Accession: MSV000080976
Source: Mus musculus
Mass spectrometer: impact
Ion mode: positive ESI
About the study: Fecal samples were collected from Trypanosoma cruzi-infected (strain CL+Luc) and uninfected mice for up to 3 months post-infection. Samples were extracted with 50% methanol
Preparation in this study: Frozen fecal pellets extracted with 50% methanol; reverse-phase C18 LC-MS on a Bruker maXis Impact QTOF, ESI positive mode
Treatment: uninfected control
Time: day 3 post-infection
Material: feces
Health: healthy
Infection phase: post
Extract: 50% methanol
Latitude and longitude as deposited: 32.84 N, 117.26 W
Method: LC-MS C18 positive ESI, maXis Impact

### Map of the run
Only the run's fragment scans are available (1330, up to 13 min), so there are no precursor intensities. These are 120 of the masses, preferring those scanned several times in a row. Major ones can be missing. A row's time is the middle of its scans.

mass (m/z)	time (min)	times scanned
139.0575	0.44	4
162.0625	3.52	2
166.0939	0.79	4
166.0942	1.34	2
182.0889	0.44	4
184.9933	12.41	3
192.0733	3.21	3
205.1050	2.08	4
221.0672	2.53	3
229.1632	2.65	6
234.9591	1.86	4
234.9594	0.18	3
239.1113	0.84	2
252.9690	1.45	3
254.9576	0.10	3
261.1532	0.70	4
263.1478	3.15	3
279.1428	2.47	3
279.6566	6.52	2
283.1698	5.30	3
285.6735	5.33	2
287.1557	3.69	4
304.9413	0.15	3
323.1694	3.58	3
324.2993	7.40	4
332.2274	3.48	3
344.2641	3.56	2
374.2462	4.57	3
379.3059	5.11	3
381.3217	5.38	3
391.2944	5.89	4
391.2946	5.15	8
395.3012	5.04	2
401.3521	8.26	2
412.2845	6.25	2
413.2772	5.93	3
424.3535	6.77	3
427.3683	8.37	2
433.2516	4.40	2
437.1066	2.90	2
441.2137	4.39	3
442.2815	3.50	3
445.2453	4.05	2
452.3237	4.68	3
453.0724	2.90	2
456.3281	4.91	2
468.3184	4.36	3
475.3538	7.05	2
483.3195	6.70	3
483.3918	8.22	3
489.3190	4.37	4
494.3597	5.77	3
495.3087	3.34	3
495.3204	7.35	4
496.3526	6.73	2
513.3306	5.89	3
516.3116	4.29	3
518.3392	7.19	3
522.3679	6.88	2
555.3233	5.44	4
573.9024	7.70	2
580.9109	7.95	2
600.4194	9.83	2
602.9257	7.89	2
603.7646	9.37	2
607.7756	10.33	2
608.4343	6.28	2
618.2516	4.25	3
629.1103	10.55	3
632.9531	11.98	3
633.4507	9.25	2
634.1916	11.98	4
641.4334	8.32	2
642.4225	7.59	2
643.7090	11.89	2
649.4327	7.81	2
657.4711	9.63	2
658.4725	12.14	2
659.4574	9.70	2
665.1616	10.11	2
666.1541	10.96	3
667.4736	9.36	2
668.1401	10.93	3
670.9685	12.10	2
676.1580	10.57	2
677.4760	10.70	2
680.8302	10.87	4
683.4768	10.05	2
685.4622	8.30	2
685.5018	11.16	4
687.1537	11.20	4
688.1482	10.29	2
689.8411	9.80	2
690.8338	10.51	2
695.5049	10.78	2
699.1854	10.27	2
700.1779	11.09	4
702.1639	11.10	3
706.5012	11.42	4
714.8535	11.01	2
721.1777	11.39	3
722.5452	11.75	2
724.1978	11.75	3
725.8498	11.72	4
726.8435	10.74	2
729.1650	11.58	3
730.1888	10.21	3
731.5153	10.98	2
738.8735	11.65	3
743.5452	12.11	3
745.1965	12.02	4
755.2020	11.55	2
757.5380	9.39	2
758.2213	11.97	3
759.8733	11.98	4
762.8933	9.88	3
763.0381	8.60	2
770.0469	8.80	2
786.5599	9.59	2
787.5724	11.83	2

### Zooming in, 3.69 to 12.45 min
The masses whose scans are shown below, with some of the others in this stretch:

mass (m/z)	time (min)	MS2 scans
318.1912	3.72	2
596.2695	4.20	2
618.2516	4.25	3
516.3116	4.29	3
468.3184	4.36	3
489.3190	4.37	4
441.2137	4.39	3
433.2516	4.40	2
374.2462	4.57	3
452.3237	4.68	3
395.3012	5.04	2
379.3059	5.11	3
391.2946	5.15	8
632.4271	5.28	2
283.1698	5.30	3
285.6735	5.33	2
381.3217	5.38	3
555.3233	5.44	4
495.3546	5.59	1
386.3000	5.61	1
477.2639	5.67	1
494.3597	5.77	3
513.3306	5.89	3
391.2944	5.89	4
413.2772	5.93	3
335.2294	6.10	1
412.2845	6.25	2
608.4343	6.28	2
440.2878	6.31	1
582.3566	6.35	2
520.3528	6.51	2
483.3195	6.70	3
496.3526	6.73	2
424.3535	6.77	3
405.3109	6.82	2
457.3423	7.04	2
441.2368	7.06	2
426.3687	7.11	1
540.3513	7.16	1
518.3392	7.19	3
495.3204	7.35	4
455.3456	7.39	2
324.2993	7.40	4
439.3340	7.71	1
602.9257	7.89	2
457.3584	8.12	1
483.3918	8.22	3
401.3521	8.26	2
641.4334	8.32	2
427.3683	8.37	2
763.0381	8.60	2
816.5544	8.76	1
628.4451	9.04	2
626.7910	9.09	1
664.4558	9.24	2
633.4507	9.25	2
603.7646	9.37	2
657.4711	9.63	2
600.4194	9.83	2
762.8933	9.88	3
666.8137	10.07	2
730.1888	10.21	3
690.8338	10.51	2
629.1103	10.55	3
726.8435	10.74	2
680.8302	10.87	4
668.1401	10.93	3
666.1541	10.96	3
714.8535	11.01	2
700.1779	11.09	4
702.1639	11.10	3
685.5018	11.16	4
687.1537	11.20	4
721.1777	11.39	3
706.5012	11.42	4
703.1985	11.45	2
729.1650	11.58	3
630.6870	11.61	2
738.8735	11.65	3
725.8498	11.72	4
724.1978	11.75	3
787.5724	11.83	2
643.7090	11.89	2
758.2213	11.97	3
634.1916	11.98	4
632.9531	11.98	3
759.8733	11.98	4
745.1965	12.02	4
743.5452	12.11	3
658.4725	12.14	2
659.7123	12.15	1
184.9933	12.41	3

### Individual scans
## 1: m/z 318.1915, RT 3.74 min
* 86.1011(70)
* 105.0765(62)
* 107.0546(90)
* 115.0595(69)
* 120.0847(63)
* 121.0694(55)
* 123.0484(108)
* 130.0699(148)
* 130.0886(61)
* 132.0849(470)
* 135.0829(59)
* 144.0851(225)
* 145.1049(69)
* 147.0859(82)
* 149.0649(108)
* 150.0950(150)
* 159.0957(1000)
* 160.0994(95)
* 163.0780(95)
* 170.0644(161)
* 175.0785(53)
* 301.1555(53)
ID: Ion formula probably C15H28NO6+. The call may need more than this one scan. Some main peaks are unassigned, so the spectrum may be mixed.

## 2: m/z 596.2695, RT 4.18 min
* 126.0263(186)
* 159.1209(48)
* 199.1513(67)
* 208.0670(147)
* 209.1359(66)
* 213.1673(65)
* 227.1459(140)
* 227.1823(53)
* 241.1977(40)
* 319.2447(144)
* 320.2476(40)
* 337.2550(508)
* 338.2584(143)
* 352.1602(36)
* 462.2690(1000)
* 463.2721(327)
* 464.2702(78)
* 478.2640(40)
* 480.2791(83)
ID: Formula candidates: C33H42NO7S+, score 0.11.

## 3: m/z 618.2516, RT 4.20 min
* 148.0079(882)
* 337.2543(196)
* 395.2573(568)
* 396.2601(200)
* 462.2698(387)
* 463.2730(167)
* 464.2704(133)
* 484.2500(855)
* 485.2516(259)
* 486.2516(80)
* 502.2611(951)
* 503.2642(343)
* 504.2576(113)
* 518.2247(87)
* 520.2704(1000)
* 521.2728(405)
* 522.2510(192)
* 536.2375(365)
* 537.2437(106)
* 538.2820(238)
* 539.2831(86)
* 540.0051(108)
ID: Ion formula probably C26H46NNaO10PS+.
Annotated peaks:
  148.0079 C4H6NO3S+
Candidates for C26H46NO10PS [M+Na]+, with the chance of each:
  CC(CCC(=O)NCCS(=O)(=O)O)C1CCC2C3C(O)CC4CC(OP(=O)(O)O)CCC4(C)C3CC(O)C12C: 0.15
  none of these: 0.85

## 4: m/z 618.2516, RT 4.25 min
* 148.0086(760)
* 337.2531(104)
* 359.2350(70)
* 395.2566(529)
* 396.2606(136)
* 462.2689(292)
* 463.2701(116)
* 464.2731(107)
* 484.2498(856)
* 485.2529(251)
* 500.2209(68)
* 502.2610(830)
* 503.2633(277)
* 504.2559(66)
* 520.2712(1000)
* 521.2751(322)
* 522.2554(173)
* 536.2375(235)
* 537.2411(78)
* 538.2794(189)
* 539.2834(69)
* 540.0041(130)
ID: Ion formula probably C26H46NNaO10PS+.
Candidates for C26H46NO10PS [M+Na]+, with the chance of each:
  CC(CCC(=O)NCCS(=O)(=O)O)C1CCC2C3C(O)CC4CC(OP(=O)(O)O)CCC4(C)C3CC(O)C12C: 0.17
  none of these: 0.83

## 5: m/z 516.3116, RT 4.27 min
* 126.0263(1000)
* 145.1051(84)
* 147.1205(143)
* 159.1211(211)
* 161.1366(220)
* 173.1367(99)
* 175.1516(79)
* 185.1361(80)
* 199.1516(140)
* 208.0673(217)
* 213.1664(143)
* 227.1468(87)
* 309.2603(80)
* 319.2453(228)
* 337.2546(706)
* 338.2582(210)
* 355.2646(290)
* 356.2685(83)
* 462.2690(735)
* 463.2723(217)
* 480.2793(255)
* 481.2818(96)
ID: Formula candidates: C25H46N3O6S+, score 0.09.

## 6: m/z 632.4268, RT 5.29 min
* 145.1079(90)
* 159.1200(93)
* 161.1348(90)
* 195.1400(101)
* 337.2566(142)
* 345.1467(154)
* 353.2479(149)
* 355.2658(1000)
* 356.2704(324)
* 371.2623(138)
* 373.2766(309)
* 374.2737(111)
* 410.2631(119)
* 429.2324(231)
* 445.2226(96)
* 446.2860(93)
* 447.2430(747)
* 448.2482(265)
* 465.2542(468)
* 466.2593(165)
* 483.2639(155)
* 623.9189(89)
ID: No annotation.

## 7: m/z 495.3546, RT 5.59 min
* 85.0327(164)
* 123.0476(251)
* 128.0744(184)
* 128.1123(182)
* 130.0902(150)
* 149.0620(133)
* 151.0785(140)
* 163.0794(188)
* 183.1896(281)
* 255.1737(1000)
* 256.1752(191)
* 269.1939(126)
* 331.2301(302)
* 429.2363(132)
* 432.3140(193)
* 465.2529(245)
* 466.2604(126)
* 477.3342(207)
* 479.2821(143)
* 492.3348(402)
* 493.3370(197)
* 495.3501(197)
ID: Ion formula probably C28H48NO6+. The selected precursor is its M+1 isotope peak.

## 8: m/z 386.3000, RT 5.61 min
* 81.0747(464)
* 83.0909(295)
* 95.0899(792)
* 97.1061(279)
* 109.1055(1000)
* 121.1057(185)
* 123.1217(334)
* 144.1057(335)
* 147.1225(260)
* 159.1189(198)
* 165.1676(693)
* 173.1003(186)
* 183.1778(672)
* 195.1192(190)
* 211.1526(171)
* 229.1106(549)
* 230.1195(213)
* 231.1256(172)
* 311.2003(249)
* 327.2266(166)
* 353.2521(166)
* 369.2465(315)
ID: Neutral losses: C3H9N to 327.2266.

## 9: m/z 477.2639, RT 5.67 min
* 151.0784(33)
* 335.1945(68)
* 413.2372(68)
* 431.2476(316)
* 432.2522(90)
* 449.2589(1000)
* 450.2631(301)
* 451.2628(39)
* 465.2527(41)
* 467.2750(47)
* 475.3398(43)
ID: Ion formula probably C25H42KO6+. This ion alone may not settle the call. Some main peaks are unassigned, so the spectrum may be mixed.

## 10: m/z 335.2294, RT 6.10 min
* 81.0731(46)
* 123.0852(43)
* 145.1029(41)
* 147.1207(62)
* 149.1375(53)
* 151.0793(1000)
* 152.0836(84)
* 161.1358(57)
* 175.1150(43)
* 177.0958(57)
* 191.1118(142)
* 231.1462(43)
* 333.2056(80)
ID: Formula candidates: C17H35O4S+, score 0.25.

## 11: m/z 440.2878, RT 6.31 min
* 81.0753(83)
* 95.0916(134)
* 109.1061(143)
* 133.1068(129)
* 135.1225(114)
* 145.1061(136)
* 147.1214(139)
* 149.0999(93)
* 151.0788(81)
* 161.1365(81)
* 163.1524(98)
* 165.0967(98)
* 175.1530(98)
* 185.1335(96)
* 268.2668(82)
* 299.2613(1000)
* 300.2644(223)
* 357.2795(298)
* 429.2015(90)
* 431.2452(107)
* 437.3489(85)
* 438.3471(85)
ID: No annotation.

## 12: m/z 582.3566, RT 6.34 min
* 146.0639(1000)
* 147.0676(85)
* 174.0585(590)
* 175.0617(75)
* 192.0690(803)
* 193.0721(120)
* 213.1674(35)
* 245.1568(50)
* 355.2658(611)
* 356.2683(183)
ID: Ion formula probably C30H50N3O6S+. The selected precursor is its M+2 isotope peak.

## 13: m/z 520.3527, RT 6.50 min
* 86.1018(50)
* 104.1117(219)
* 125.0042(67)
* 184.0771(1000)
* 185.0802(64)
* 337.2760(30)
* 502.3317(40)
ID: Formula candidates: C30H51NO4P+, score 0.58. The first would be C30H50NO4P as [M+H]+.

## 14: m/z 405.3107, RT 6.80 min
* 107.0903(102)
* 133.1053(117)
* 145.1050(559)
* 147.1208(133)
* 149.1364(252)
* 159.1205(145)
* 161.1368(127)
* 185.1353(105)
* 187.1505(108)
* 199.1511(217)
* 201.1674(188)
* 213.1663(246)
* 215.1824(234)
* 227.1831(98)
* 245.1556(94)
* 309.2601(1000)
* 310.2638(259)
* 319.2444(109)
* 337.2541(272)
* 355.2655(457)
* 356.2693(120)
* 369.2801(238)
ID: Ion formula probably C27H42NaO+. This ion alone may not settle the call.

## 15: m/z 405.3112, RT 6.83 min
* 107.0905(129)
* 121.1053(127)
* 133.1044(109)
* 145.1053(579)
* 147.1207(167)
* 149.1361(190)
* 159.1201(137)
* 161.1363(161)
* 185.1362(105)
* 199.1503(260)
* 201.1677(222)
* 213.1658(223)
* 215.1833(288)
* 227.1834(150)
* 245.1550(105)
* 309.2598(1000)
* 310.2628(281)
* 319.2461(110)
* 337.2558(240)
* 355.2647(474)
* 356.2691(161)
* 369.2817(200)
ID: Ion formula probably C27H42NaO+. This ion alone may not settle the call. Some main peaks are unassigned, so the spectrum may be mixed.

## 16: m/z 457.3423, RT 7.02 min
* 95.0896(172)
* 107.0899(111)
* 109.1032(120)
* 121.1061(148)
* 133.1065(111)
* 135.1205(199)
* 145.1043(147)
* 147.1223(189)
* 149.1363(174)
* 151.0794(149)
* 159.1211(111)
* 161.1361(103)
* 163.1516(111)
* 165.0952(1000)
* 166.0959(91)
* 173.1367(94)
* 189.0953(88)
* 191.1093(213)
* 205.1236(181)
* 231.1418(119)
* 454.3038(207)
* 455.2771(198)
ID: No annotation.

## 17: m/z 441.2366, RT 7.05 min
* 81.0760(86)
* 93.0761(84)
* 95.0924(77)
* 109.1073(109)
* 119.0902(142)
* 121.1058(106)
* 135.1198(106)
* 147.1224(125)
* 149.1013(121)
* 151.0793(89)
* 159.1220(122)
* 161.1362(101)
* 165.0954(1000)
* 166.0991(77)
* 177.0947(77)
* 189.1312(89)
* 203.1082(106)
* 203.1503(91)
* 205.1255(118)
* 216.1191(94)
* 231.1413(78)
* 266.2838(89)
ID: Ion formula probably C20H33N4O7+. The call may need more than this one scan.

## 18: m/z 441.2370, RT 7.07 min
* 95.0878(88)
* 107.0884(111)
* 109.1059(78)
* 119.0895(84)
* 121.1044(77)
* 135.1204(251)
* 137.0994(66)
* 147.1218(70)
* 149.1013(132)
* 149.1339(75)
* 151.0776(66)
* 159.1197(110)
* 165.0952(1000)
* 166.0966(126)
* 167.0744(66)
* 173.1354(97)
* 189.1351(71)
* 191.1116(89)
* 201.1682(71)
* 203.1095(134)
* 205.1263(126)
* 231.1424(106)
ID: Unassigned.

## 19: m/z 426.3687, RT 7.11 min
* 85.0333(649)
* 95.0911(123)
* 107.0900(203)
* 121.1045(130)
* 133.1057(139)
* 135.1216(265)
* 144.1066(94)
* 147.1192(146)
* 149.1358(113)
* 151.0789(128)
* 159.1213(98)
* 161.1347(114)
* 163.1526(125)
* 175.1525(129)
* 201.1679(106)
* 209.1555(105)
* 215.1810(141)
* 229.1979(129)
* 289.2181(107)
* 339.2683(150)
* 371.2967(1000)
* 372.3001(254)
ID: No annotation.

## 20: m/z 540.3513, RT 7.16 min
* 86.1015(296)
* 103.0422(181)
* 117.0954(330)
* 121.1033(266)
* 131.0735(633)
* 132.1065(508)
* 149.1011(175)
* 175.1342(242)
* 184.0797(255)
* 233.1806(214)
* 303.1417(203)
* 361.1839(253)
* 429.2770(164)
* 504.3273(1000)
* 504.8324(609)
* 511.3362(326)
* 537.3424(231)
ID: Neutral losses: 2 H2O to 504.3273.

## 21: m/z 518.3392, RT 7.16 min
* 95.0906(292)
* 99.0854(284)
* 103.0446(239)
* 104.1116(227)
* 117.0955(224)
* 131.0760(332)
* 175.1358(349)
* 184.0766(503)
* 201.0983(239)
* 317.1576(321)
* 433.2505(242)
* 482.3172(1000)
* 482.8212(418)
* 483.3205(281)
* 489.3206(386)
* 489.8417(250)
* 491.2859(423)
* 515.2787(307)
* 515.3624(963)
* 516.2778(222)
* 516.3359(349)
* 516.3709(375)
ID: Neutral losses: 2 H2O to 482.3172.

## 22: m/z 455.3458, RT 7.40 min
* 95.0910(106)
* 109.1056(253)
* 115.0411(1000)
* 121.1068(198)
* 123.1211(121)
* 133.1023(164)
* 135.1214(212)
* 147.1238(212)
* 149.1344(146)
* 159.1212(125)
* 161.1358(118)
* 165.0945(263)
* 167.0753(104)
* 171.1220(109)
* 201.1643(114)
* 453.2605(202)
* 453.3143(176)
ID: Unassigned.

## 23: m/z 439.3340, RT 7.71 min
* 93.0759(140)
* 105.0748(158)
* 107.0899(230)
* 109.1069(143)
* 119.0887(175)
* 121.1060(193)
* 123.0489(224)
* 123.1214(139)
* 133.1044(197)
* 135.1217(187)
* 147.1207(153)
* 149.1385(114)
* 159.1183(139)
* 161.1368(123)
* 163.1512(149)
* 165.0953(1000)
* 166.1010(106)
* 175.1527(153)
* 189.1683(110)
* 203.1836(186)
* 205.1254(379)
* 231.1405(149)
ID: No annotation.

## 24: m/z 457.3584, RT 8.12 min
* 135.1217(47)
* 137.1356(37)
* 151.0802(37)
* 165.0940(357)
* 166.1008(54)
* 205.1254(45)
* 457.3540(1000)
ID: Ion formula probably C26H49O6+. This scan alone may not settle the call.

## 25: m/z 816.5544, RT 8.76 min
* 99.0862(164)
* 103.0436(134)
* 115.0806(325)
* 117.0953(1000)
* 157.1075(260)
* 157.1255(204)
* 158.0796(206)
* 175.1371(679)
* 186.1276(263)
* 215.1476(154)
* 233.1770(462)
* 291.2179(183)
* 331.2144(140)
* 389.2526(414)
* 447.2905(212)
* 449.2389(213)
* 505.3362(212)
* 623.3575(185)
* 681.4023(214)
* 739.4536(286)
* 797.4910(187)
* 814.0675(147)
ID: Ion formula probably C47H79NO8P+. This scan alone may not settle the call.

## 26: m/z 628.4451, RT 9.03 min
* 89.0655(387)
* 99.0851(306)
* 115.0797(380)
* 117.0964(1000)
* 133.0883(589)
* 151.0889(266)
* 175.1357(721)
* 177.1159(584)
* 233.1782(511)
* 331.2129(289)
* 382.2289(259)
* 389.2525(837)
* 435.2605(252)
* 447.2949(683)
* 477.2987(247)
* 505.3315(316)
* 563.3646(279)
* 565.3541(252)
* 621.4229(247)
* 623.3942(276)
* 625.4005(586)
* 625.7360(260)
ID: Likely siloxane background ion. This scan alone may not settle the call.

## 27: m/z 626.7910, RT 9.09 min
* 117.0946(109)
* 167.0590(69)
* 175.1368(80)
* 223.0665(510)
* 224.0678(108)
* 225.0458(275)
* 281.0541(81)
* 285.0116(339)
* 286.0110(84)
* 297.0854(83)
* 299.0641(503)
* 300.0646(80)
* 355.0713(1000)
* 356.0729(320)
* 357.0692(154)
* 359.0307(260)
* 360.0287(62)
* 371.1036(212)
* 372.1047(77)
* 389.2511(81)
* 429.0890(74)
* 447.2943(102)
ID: Likely siloxane background ion.

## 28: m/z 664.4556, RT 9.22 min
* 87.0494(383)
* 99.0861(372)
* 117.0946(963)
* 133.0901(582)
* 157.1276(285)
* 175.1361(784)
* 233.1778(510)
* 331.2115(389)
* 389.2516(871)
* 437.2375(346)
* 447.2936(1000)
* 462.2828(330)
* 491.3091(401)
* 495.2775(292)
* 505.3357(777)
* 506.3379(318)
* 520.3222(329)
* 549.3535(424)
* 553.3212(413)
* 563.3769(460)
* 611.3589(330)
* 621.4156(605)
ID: Ion formula probably C30H66NO14+. The call may need more than this one scan.

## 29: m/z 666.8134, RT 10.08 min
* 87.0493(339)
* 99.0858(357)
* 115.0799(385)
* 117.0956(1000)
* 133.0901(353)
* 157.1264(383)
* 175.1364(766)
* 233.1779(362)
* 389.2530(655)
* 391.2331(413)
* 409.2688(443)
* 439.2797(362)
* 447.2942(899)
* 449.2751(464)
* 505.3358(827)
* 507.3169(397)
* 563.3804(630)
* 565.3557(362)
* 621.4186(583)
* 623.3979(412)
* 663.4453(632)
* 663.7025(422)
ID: Likely inorganic or metal-containing ion. This scan alone may not settle the call.

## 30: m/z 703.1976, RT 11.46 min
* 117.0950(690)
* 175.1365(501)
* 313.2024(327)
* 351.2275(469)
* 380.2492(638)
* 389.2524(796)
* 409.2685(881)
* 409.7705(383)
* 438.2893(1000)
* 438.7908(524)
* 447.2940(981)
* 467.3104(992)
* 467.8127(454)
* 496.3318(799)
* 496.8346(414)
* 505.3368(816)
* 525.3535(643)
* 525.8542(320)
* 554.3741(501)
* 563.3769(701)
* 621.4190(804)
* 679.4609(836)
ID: Formula candidates: C36H42BrFKN2O4+, score 0.75. The first would be C36H42BrFN2O4 as [M+K]+.

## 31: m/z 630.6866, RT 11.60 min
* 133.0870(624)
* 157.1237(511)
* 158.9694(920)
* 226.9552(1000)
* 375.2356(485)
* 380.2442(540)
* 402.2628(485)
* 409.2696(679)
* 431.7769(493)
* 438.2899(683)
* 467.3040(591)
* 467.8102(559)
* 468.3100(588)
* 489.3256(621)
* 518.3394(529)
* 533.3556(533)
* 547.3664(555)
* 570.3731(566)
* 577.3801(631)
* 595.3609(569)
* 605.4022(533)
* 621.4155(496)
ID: Likely inorganic or metal-containing ion. This scan alone may not settle the call.

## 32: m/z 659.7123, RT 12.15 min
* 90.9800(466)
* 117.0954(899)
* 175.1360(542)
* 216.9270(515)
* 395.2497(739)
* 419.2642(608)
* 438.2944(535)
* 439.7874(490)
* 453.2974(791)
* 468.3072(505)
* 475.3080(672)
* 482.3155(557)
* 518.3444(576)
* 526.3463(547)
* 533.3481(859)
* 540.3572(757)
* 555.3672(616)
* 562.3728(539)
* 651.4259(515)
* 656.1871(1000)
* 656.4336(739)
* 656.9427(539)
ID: Likely inorganic or metal-containing ion. This scan alone may not settle the call.

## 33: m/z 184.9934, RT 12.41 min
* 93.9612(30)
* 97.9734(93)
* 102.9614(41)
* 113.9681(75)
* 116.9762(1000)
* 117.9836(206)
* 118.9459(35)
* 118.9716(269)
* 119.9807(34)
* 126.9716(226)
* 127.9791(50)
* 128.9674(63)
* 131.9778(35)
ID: Likely inorganic or metal-containing ion.

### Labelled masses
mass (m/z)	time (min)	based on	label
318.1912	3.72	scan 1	tentatively C15H28NO6+ (the spectrum may be mixed)
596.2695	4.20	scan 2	unassigned
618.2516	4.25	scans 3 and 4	tentatively C26H46NNaO10PS+
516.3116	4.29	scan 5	unassigned
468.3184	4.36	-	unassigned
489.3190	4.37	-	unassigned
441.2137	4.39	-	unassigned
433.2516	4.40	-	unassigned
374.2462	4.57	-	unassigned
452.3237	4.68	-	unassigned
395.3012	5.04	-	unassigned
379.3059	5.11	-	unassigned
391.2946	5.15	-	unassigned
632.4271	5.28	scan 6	unassigned
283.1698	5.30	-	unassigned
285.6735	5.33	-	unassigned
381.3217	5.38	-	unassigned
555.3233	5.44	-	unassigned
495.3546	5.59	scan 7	perhaps an isotope peak of C28H48NO6+
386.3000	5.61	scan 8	unassigned
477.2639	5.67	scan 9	tentatively C25H42KO6+ (the spectrum may be mixed)
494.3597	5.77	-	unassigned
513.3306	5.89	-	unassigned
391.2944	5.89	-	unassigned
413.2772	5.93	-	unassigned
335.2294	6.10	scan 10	unassigned
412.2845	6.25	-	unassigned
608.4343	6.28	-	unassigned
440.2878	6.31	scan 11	unassigned
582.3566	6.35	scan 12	perhaps an isotope peak of C30H50N3O6S+
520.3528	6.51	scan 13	unassigned
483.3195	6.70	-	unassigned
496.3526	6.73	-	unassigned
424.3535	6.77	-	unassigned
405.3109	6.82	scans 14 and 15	tentatively C27H42NaO+
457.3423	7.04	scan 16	unassigned
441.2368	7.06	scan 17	tentatively C20H33N4O7+
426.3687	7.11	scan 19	unassigned
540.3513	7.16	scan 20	unassigned
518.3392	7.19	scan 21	unassigned
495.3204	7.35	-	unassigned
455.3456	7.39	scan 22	unassigned
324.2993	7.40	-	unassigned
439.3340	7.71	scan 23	unassigned
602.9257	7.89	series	likely a PEG-type polymer or detergent, one of a series with steps of C2H4O
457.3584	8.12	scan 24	tentatively C26H49O6+
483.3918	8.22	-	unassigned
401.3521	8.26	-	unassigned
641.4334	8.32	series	likely a PEG-type polymer or detergent, one of a series with steps of C2H4O
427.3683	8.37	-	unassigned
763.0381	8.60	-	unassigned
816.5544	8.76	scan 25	tentatively C47H79NO8P+
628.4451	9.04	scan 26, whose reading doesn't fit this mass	unassigned
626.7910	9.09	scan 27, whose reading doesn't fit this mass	unassigned
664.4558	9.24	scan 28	tentatively C30H66NO14+
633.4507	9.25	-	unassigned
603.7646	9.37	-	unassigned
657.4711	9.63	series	likely a PEG-type polymer or detergent, one of a series with steps of C2H4O
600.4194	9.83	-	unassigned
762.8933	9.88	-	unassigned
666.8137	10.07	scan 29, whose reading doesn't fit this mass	likely a PEG-type polymer or detergent, one of a series with steps of C2H4O
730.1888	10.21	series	likely a PEG-type polymer or detergent, one of a series with steps of C2H4O
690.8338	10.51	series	likely a PEG-type polymer or detergent, one of a series with steps of C2H4O
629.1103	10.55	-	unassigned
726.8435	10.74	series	likely a PEG-type polymer or detergent, one of a series with steps of C2H4O
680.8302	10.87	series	likely a PEG-type polymer or detergent, one of a series with steps of C2H4O
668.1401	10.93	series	likely a PEG-type polymer or detergent, one of a series with steps of C2H4O
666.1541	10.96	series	likely a PEG-type polymer or detergent, one of a series with steps of C2H4O
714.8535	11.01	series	likely a PEG-type polymer or detergent, one of a series with steps of C2H4O
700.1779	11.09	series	likely a PEG-type polymer or detergent, one of a series with steps of C2H4O
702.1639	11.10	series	likely a PEG-type polymer or detergent, one of a series with steps of C2H4O
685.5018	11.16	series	likely a PEG-type polymer or detergent, one of a series with steps of C2H4O
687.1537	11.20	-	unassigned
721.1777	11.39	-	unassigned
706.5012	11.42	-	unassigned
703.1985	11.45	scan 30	unassigned
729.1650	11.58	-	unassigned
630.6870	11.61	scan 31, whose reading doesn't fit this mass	unassigned
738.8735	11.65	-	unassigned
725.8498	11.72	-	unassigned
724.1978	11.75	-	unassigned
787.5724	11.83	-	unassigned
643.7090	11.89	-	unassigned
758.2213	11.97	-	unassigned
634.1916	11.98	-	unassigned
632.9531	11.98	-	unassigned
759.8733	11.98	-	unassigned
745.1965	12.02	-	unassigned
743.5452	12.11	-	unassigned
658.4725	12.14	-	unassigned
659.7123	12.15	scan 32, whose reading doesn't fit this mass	unassigned
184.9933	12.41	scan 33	probably an inorganic or metal-containing ion